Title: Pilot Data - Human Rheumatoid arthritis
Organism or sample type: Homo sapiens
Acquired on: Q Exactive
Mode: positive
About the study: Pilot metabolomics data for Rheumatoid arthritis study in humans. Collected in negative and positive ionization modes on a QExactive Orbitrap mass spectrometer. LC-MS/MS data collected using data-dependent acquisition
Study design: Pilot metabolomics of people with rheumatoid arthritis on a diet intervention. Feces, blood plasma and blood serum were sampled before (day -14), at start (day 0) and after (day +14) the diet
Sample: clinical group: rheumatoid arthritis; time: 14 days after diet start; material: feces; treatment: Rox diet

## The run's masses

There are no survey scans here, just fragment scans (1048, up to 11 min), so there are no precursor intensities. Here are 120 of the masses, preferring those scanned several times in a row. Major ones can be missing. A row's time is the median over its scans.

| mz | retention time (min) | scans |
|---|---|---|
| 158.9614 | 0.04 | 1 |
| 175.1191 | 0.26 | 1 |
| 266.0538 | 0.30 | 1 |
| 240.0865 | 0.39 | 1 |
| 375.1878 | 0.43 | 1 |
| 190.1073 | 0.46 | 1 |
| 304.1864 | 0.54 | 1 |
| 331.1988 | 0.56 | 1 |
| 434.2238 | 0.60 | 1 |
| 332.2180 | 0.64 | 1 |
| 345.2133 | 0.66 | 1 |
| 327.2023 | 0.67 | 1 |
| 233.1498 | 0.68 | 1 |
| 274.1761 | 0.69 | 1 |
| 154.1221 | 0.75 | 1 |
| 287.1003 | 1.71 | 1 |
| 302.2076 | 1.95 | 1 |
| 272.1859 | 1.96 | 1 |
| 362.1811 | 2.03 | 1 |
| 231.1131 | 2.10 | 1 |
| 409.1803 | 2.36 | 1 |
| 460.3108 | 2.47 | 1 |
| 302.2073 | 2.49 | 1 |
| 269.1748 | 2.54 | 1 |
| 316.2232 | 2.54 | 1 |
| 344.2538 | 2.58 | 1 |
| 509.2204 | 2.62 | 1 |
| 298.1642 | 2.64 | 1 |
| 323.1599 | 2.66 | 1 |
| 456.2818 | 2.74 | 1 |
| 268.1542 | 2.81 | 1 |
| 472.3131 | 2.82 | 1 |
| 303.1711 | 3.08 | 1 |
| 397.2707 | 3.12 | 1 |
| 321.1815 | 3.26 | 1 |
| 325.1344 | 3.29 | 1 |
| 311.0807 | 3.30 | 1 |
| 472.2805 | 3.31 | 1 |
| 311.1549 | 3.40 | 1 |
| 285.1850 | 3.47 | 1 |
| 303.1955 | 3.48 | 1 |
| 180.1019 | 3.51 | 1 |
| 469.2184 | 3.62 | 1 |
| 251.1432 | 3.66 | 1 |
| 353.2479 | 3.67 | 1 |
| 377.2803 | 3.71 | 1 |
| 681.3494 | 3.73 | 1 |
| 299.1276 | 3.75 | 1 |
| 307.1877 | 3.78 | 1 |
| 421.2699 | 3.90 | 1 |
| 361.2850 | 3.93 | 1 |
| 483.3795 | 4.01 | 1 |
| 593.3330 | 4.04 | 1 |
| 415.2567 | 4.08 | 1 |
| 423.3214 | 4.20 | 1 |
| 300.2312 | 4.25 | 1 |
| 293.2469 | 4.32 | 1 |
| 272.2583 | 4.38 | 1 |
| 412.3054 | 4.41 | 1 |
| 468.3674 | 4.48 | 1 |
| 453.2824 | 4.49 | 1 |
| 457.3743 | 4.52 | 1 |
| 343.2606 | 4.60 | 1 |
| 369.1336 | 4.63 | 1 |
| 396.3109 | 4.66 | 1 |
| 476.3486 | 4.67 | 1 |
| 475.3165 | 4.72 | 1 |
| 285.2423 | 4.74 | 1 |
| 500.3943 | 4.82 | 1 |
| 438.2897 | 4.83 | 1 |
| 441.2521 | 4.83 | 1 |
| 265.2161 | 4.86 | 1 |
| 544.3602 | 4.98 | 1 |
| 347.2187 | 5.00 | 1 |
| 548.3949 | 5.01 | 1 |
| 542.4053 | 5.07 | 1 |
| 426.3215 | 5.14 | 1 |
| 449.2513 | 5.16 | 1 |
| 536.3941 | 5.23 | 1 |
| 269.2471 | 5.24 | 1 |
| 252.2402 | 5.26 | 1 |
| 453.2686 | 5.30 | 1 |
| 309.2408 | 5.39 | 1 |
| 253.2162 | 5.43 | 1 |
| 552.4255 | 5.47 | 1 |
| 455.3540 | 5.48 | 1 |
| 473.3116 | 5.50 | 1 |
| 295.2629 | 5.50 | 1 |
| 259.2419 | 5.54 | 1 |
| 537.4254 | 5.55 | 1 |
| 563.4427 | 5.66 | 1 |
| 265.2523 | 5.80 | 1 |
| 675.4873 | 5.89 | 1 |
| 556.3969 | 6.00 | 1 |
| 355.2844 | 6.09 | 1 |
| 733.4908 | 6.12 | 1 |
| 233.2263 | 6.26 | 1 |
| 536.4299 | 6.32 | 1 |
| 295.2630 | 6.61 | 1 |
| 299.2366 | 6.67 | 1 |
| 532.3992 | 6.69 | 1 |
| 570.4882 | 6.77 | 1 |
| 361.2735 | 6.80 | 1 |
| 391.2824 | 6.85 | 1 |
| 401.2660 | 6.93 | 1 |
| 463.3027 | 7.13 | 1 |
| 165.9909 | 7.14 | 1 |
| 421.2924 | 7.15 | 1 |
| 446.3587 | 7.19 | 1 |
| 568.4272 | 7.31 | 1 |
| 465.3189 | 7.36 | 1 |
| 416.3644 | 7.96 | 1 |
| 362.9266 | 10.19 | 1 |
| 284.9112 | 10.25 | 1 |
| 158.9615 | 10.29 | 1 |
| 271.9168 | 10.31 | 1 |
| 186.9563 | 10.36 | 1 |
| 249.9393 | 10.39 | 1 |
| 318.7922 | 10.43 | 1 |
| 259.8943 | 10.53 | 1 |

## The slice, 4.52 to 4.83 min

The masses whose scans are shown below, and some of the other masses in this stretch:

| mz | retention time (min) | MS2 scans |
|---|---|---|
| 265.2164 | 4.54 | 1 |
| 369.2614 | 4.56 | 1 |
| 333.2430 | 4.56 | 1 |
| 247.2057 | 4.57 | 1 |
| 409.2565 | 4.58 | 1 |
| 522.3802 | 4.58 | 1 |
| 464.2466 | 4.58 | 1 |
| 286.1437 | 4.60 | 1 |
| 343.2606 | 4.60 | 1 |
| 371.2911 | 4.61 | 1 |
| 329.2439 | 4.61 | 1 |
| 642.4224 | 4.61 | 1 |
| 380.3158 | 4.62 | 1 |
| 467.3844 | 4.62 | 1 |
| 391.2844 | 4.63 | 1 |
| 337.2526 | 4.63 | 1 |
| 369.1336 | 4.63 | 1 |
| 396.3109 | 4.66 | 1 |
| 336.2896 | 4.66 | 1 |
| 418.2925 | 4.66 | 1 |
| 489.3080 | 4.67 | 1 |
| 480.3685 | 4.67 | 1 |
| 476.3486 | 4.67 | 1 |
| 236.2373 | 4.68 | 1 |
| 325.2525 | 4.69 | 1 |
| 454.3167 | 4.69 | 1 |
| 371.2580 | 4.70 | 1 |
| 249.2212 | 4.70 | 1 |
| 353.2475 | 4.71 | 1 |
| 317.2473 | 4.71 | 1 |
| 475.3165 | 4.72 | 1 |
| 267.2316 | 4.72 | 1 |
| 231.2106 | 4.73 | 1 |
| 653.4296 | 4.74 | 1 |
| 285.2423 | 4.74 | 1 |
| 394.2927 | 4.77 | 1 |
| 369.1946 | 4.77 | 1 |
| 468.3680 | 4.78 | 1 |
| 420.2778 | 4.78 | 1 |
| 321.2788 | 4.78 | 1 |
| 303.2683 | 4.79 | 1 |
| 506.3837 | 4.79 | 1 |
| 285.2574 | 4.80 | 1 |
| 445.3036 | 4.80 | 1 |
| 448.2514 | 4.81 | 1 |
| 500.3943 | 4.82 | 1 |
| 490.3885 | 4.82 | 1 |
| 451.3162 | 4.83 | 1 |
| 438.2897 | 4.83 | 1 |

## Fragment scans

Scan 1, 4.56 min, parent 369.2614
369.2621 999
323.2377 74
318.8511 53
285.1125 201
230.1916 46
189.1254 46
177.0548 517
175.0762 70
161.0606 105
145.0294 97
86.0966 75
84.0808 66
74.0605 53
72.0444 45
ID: Small ions: 86.0966 C5H12N+, 84.0808 C5H10N+, 74.0605 C3H8NO+, 72.0444 C3H6NO+.

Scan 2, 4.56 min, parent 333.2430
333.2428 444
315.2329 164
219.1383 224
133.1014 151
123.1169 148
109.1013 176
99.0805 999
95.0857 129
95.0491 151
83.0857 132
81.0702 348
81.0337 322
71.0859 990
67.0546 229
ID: Composition C21H33O3+; not identified further. (p = 0.98).
Peaks:
67.0546: C5H7+
71.0859: C5H11+
81.0337: C5H5O+
81.0702: C6H9+
83.0857: C6H11+
95.0491: C6H7O+
95.0857: C7H11+
99.0805: C6H11O+
109.1013: C8H13+
123.1169: C9H15+
133.1014: C10H13+
219.1383: C14H19O2+
315.2329: C21H31O2+ loss of H2O
333.2428: C21H33O3+ (precursor)

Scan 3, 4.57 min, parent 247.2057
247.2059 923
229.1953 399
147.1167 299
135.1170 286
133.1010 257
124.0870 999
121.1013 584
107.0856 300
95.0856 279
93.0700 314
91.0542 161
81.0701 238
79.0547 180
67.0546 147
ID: Composition C17H27O+; not identified further. (p = 1.00).
Peaks:
67.0546: C5H7+
79.0547: C6H7+
81.0701: C6H9+
91.0542: C7H7+
93.0700: C7H9+
95.0856: C7H11+
107.0856: C8H11+
121.1013: C9H13+
133.1010: C10H13+
135.1170: C10H15+
147.1167: C11H15+
229.1953: C17H25+ loss of H2O
247.2059: C17H27O+ (precursor)

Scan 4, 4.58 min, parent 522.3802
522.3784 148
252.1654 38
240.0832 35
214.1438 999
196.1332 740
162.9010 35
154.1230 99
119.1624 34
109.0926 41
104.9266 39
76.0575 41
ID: Formula candidates: C30H52NO6+, score 0.10. Small ions: 154.1230 C9H16NO+.

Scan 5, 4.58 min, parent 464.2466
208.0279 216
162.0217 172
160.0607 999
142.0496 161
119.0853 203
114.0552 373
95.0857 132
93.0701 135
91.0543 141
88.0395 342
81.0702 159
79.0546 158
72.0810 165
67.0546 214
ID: Formula candidates: C25H38NO5S+, score 0.81. Top candidate: [M+H]+ of C25H37NO5S. Assuming C25H38NO5S+: assigned product ions: 208.0279 C6H10NO5S+, 162.0217 C5H8NO3S+, 160.0607 C6H10NO4+, 142.0496 C6H8NO3+, 119.0853 C9H11+, 114.0552 C5H8NO2+, 95.0857 C7H11+, 93.0701 C7H9+, 91.0543 C7H7+, 88.0395 C3H6NO2+, 81.0702 C6H9+, 79.0546 C6H7+, 72.0810 C4H10N+, 67.0546 C5H7+.

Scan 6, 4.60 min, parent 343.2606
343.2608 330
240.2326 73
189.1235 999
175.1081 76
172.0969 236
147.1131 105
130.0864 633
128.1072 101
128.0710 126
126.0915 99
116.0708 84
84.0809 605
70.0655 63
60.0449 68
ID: Small ions: 172.0969 C8H14NO3+, 147.1131 C6H15N2O2+, 130.0864 C6H12NO2+, 128.1072 C7H14NO+, 128.0710 C6H10NO2+, 126.0915 C7H12NO+, 116.0708 C5H10NO2+, 84.0809 C5H10N+, 70.0655 C4H8N+, 60.0449 C2H6NO+. Often a marker: 84.0809 (lysine or pipecolate immonium); isomers are possible.

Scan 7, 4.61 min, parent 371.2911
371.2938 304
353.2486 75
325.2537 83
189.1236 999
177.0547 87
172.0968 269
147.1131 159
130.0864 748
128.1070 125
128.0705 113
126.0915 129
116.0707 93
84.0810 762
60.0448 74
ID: Best ion formula, uncertain: C20H39N2O4+. (p = 0.80).
Peaks:
60.0448: C2H6NO+
84.0810: C5H10N+
116.0707: C5H10NO2+
126.0915: C7H12NO+
128.0705: C6H10NO2+
128.1070: C7H14NO+
130.0864: C6H12NO2+
147.1131: C6H15N2O2+
172.0968: C8H14NO3+
177.0547: C10H9O3+
189.1236: C8H17N2O3+
371.2938: C20H39N2O4+ (precursor)

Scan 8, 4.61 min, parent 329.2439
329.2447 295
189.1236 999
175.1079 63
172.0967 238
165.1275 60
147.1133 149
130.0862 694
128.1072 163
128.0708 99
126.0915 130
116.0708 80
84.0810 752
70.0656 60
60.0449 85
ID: Formula candidates: C17H33N2O4+, score 0.81. Top candidate: [M+H]+ of C17H32N2O4. Assuming C17H33N2O4+: assigned ions: 189.1236 C8H17N2O3+, 175.1079 C7H15N2O3+, 172.0967 C8H14NO3+, 165.1275 C11H17O+, 147.1133 C6H15N2O2+, 130.0862 C6H12NO2+, 128.1072 C7H14NO+, 128.0708 C6H10NO2+, 126.0915 C7H12NO+, 116.0708 C5H10NO2+, 84.0810 C5H10N+, 70.0656 C4H8N+, 60.0449 C2H6NO+.

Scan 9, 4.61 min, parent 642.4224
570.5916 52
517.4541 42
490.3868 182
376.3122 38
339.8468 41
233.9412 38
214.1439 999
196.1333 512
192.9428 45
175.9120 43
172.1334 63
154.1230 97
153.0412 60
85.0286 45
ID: Small ions: 172.1334 C9H18NO2+, 154.1230 C9H16NO+.

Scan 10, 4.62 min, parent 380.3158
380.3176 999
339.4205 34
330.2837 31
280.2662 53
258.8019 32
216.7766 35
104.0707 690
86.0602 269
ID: Composition C23H42NO3+; not identified further. (p = 0.99).
Peaks:
86.0602: C4H8NO+
104.0707: C4H10NO2+
380.3176: C23H42NO3+ (precursor)

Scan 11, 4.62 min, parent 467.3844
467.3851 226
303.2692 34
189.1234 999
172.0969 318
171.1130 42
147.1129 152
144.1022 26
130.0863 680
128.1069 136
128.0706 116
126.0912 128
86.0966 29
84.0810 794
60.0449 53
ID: Ion C27H51N2O4+, likely [M+H]+ of C27H50N2O4; structure open. (p = 0.90).
Peaks:
60.0449: C2H6NO+
84.0810: C5H10N+
126.0912: C7H12NO+
128.0706: C6H10NO2+
128.1069: C7H14NO+
130.0863: C6H12NO2+
147.1129: C6H15N2O2+
171.1130: C8H15N2O2+
172.0969: C8H14NO3+
189.1234: C8H17N2O3+
467.3851: C27H51N2O4+ (precursor)

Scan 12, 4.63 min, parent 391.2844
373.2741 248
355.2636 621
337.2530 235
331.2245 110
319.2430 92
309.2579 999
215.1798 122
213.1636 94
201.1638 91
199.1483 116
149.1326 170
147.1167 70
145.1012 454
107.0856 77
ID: [M+H]+ of 12-Ketolithocholic acid (C24H38O4); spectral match. CC(CCC(=O)O)C1CCC2C3CCC4CC(O)CCC4(C)C3CC(=O)C12C.
Peaks:
107.0856: C8H11+
145.1012: C11H13+
147.1167: C11H15+
149.1326: C11H17+
199.1483: C15H19+
201.1638: C15H21+
213.1636: C16H21+
215.1798: C16H23+
309.2579: C23H33+
319.2430: C24H31+
337.2530: C24H33O+ loss of 3 H2O
355.2636: C24H35O2+ loss of 2 H2O
373.2741: C24H37O3+ loss of H2O

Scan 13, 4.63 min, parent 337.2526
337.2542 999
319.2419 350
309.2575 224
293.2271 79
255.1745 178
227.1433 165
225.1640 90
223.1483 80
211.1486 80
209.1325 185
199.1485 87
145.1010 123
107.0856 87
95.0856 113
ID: Composition C24H33O+; not identified further. May be an in-source fragment. (p = 0.90).
Peaks:
95.0856: C7H11+
107.0856: C8H11+
145.1010: C11H13+
199.1485: C15H19+
209.1325: C16H17+
211.1486: C16H19+
223.1483: C17H19+
225.1640: C17H21+
227.1433: C16H19O+
255.1745: C18H23O+ loss of C6H10
293.2271: C22H29+ loss of C2H4O
309.2575: C23H33+ loss of CO
319.2419: C24H31+ loss of H2O
337.2542: C24H33O+ (precursor)

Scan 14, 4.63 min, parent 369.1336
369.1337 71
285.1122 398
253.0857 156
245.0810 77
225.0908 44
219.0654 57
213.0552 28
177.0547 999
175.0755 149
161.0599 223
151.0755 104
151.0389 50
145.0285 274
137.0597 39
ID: Neutral formula C21H20O6 ([M+H]+); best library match curcumin, SMILES COc1cc(C=CC(=O)CC(=O)C=Cc2ccc(O)c(OC)c2)ccc1O. The spectrum does not separate it from COc1cc(C=CC(=O)C=C(O)C=Cc2ccc(O)c(OC)c2)ccc1O.
Peaks:
137.0597: C8H9O2+
145.0285: C9H5O2+
151.0389: C8H7O3+
151.0755: C9H11O2+
161.0599: C10H9O2+
175.0755: C11H11O2+
177.0547: C10H9O3+
213.0552: C13H9O3+
219.0654: C12H11O4+
225.0908: C15H13O2+
245.0810: C14H13O4+
253.0857: C16H13O3+
285.1122: C17H17O4+ loss of C4H4O2
369.1337: C21H21O6+ (precursor)

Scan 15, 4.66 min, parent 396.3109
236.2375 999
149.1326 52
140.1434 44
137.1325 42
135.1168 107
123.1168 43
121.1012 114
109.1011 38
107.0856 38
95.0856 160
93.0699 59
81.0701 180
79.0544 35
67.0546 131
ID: Composition C23H42NO4+; not identified further. (p = 0.94). Class: Fatty Acyls.
Peaks:
67.0546: C5H7+
81.0701: C6H9+
93.0699: C7H9+
95.0856: C7H11+
121.1012: C9H13+
123.1168: C9H15+
135.1168: C10H15+
137.1325: C10H17+
140.1434: C9H18N+
149.1326: C11H17+
236.2375: C16H30N+

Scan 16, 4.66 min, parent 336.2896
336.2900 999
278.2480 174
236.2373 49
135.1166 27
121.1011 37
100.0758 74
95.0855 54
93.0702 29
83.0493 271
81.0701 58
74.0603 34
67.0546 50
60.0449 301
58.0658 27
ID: Composition C21H38NO2+; not identified further. (p = 0.99).
Peaks:
58.0658: C3H8N+
60.0449: C2H6NO+
67.0546: C5H7+
74.0603: C3H8NO+
81.0701: C6H9+
83.0493: C5H7O+
93.0702: C7H9+
95.0855: C7H11+
100.0758: C5H10NO+
121.1011: C9H13+
135.1166: C10H15+
236.2373: C16H30N+
278.2480: C18H32NO+ loss of C3H6O
336.2900: C21H38NO2+ (precursor)

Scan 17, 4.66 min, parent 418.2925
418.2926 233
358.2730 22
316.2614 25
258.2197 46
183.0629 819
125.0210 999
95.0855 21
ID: Composition C23H41NNaO4+; not identified further. This ion alone may not settle the call. (p = 0.92).
Peaks:
125.0210: C4H6NaO3+
183.0629: C7H12NaO4+
258.2197: C16H29NNa+
418.2926: C23H41NNaO4+ (precursor)

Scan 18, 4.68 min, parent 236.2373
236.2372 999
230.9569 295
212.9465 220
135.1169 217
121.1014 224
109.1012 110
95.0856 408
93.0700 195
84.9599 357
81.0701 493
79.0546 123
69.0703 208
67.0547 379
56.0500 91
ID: Ion C16H30N+, likely [M+H]+ of C16H29N; structure open. (p = 0.78).
Peaks:
56.0500: C3H6N+
67.0547: C5H7+
69.0703: C5H9+
79.0546: C6H7+
81.0701: C6H9+
93.0700: C7H9+
95.0856: C7H11+
109.1012: C8H13+
121.1014: C9H13+
135.1169: C10H15+
236.2372: C16H30N+ (precursor)
Chance of each structure for C16H29N [M+H]+:
CCCCC=CC=CC=CCCCCCCN (in silico), p=0.12
not listed, p=0.88

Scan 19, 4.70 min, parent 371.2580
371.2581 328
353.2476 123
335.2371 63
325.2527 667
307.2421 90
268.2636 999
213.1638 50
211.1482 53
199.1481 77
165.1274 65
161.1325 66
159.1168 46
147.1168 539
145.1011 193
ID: Composition C24H35O3+; not identified further. (p = 1.00).
Peaks:
145.1011: C11H13+
147.1168: C11H15+
159.1168: C12H15+
161.1325: C12H17+
165.1274: C11H17O+
199.1481: C15H19+
211.1482: C16H19+
213.1638: C16H21+
307.2421: C23H31+ loss of CH2O2 + H2O
325.2527: C23H33O+ loss of CH2O2
335.2371: C24H31O+ loss of 2 H2O
353.2476: C24H33O2+ loss of H2O
371.2581: C24H35O3+ (precursor)
Chance of each structure for C24H36O4 [M+H-H2O]+:
3,12-Diketocholanic acid, CC(CCC(=O)O)C1CCC2C3CCC4CC(=O)CCC4(C)C3CC(=O)C12C, p=0.42
not listed, p=0.58

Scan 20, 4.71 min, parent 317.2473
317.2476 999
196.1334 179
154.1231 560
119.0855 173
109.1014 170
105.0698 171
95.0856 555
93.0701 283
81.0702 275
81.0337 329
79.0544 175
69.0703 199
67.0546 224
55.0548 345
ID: Composition C21H33O2+; not identified further. (p = 0.99).
Peaks:
55.0548: C4H7+
67.0546: C5H7+
69.0703: C5H9+
79.0544: C6H7+
81.0337: C5H5O+
81.0702: C6H9+
93.0701: C7H9+
95.0856: C7H11+
105.0698: C8H9+
109.1014: C8H13+
119.0855: C9H11+
317.2476: C21H33O2+ (precursor)
Chance of each structure for C21H32O2 [M+H]+:
CCCCCC(=O)C=CC=CCCCCCCCc1ccco1 (in silico), p=0.11
not listed, p=0.89

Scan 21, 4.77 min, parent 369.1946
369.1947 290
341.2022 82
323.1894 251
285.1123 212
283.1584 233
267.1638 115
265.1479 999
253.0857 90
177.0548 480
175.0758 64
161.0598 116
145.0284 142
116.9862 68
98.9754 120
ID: Likely calcium adduct ion: CaC18H33O5+. (p = 0.71)

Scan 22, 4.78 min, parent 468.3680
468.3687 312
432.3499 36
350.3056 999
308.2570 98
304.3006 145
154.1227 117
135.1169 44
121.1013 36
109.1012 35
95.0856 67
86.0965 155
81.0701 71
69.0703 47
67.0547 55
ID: Best ion formula, uncertain: C27H50NO5+. (p = 0.51).
Peaks:
67.0547: C5H7+
69.0703: C5H9+
81.0701: C6H9+
86.0965: C5H12N+
95.0856: C7H11+
135.1169: C10H15+
154.1227: C9H16NO+
304.3006: C21H38N+
350.3056: C22H40NO2+
468.3687: C27H50NO5+ (precursor)

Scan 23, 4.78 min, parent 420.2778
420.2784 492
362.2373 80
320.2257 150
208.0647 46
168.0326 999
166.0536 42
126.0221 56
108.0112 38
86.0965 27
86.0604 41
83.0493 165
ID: Composition C21H42NO5S+; not identified further. (p = 0.92).
Peaks:
83.0493: C5H7O+
86.0604: C4H8NO+
126.0221: C2H8NO3S+
166.0536: C5H12NO3S+
168.0326: C4H10NO4S+
208.0647: C7H14NO4S+
320.2257: C16H34NO3S+
362.2373: C18H36NO4S+ loss of C3H6O
420.2784: C21H42NO5S+ (precursor)

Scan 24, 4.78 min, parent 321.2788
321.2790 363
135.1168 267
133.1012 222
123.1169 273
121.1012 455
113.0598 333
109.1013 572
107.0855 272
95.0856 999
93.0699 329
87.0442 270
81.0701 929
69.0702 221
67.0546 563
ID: Composition C21H37O2+; not identified further. (p = 1.00).
Peaks:
67.0546: C5H7+
69.0702: C5H9+
81.0701: C6H9+
87.0442: C4H7O2+
93.0699: C7H9+
95.0856: C7H11+
107.0855: C8H11+
109.1013: C8H13+
113.0598: C6H9O2+
121.1012: C9H13+
123.1169: C9H15+
133.1012: C10H13+
135.1168: C10H15+
321.2790: C21H37O2+ (precursor)

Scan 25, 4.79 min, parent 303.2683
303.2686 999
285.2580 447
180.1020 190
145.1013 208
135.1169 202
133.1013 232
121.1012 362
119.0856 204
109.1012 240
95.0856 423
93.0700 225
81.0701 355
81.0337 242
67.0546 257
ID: Composition C21H35O+; not identified further. (p = 1.00).
Peaks:
67.0546: C5H7+
81.0337: C5H5O+
81.0701: C6H9+
93.0700: C7H9+
95.0856: C7H11+
109.1012: C8H13+
119.0856: C9H11+
121.1012: C9H13+
133.1013: C10H13+
135.1169: C10H15+
145.1013: C11H13+
285.2580: C21H33+ loss of H2O
303.2686: C21H35O+ (precursor)

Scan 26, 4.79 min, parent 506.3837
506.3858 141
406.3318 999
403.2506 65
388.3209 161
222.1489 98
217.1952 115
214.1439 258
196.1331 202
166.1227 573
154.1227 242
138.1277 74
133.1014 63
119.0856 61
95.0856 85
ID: Composition C30H52NO5+; not identified further. (p = 0.98).
Peaks:
95.0856: C7H11+
119.0856: C9H11+
133.1014: C10H13+
138.1277: C9H16N+
154.1227: C9H16NO+
166.1227: C10H16NO+
196.1331: C11H18NO2+
214.1439: C11H20NO3+
217.1952: C16H25+
222.1489: C13H20NO2+
388.3209: C25H42NO2+
406.3318: C25H44NO3+
506.3858: C30H52NO5+ (precursor)

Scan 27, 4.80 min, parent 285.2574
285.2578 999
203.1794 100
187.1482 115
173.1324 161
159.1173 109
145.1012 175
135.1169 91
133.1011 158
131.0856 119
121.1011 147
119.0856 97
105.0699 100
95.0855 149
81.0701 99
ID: Composition C21H33+; not identified further. (p = 1.00).
Peaks:
81.0701: C6H9+
95.0855: C7H11+
105.0699: C8H9+
119.0856: C9H11+
121.1011: C9H13+
131.0856: C10H11+
133.1011: C10H13+
135.1169: C10H15+
145.1012: C11H13+
159.1173: C12H15+
173.1324: C13H17+
187.1482: C14H19+ loss of C7H14
203.1794: C15H23+ loss of C6H10
285.2578: C21H33+ (precursor)

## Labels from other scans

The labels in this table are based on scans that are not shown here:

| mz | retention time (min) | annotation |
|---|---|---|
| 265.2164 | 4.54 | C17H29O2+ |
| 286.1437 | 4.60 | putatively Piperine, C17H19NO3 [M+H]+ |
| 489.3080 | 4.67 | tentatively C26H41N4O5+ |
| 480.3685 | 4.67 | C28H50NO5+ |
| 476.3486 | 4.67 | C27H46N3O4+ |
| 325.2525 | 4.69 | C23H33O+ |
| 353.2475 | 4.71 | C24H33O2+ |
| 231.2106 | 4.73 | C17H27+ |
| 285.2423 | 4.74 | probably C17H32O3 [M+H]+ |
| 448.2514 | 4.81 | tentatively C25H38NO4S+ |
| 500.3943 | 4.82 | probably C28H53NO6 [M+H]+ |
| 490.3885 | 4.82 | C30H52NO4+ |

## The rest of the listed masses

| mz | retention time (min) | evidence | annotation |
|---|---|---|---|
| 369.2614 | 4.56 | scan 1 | unknown |
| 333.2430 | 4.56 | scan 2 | C21H33O3+ |
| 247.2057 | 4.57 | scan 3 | C17H27O+ |
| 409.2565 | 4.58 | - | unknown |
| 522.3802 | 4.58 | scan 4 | unknown |
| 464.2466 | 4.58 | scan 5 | unknown |
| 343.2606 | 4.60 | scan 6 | unknown |
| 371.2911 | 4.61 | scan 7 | tentatively C20H39N2O4+ |
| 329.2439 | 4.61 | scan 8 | unknown |
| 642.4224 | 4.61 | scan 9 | unknown |
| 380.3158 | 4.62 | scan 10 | C23H42NO3+ |
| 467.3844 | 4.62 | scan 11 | probably C27H50N2O4 [M+H]+ |
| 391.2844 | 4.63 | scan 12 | putatively 12-Ketolithocholic acid, C24H38O4 [M+H]+ |
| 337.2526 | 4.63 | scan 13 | C24H33O+ |
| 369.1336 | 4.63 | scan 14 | putatively curcumin or an isomer, C21H20O6 [M+H]+ |
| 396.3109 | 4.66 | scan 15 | C23H42NO4+ |
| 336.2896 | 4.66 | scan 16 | C21H38NO2+ |
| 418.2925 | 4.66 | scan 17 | probably C23H41NNaO4+ |
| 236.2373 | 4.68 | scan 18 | probably C16H29N [M+H]+ |
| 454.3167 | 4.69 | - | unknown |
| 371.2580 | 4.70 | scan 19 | C24H35O3+ |
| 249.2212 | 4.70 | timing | probably [M+H-2H2O]+ of the molecule that gives 285.2423 (C17H32O3) |
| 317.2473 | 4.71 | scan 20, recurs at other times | C21H33O2+ (perhaps background, or a peak's tail) |
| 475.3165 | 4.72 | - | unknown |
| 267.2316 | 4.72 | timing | probably [M+H-H2O]+ of the molecule that gives 285.2423 (C17H32O3) |
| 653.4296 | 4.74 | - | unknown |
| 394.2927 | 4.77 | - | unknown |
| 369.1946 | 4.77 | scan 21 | probably a calcium adduct ion |
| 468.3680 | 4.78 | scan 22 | tentatively C27H50NO5+ |
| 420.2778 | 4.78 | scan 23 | C21H42NO5S+ |
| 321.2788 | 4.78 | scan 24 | C21H37O2+ |
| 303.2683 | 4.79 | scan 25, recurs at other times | C21H35O+ (perhaps background, or a peak's tail) |
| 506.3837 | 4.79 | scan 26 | C30H52NO5+ |
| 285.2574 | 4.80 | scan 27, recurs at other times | C21H33+ (perhaps background, or a peak's tail) |
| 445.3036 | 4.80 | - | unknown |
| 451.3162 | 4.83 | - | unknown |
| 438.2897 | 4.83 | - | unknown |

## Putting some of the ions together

- At 4.74 min, 3 masses probably come from one molecule, C17H32O3: 285.2423 [M+H]+, 267.2316 [M+H-H2O]+ and 249.2212 [M+H-2H2O]+.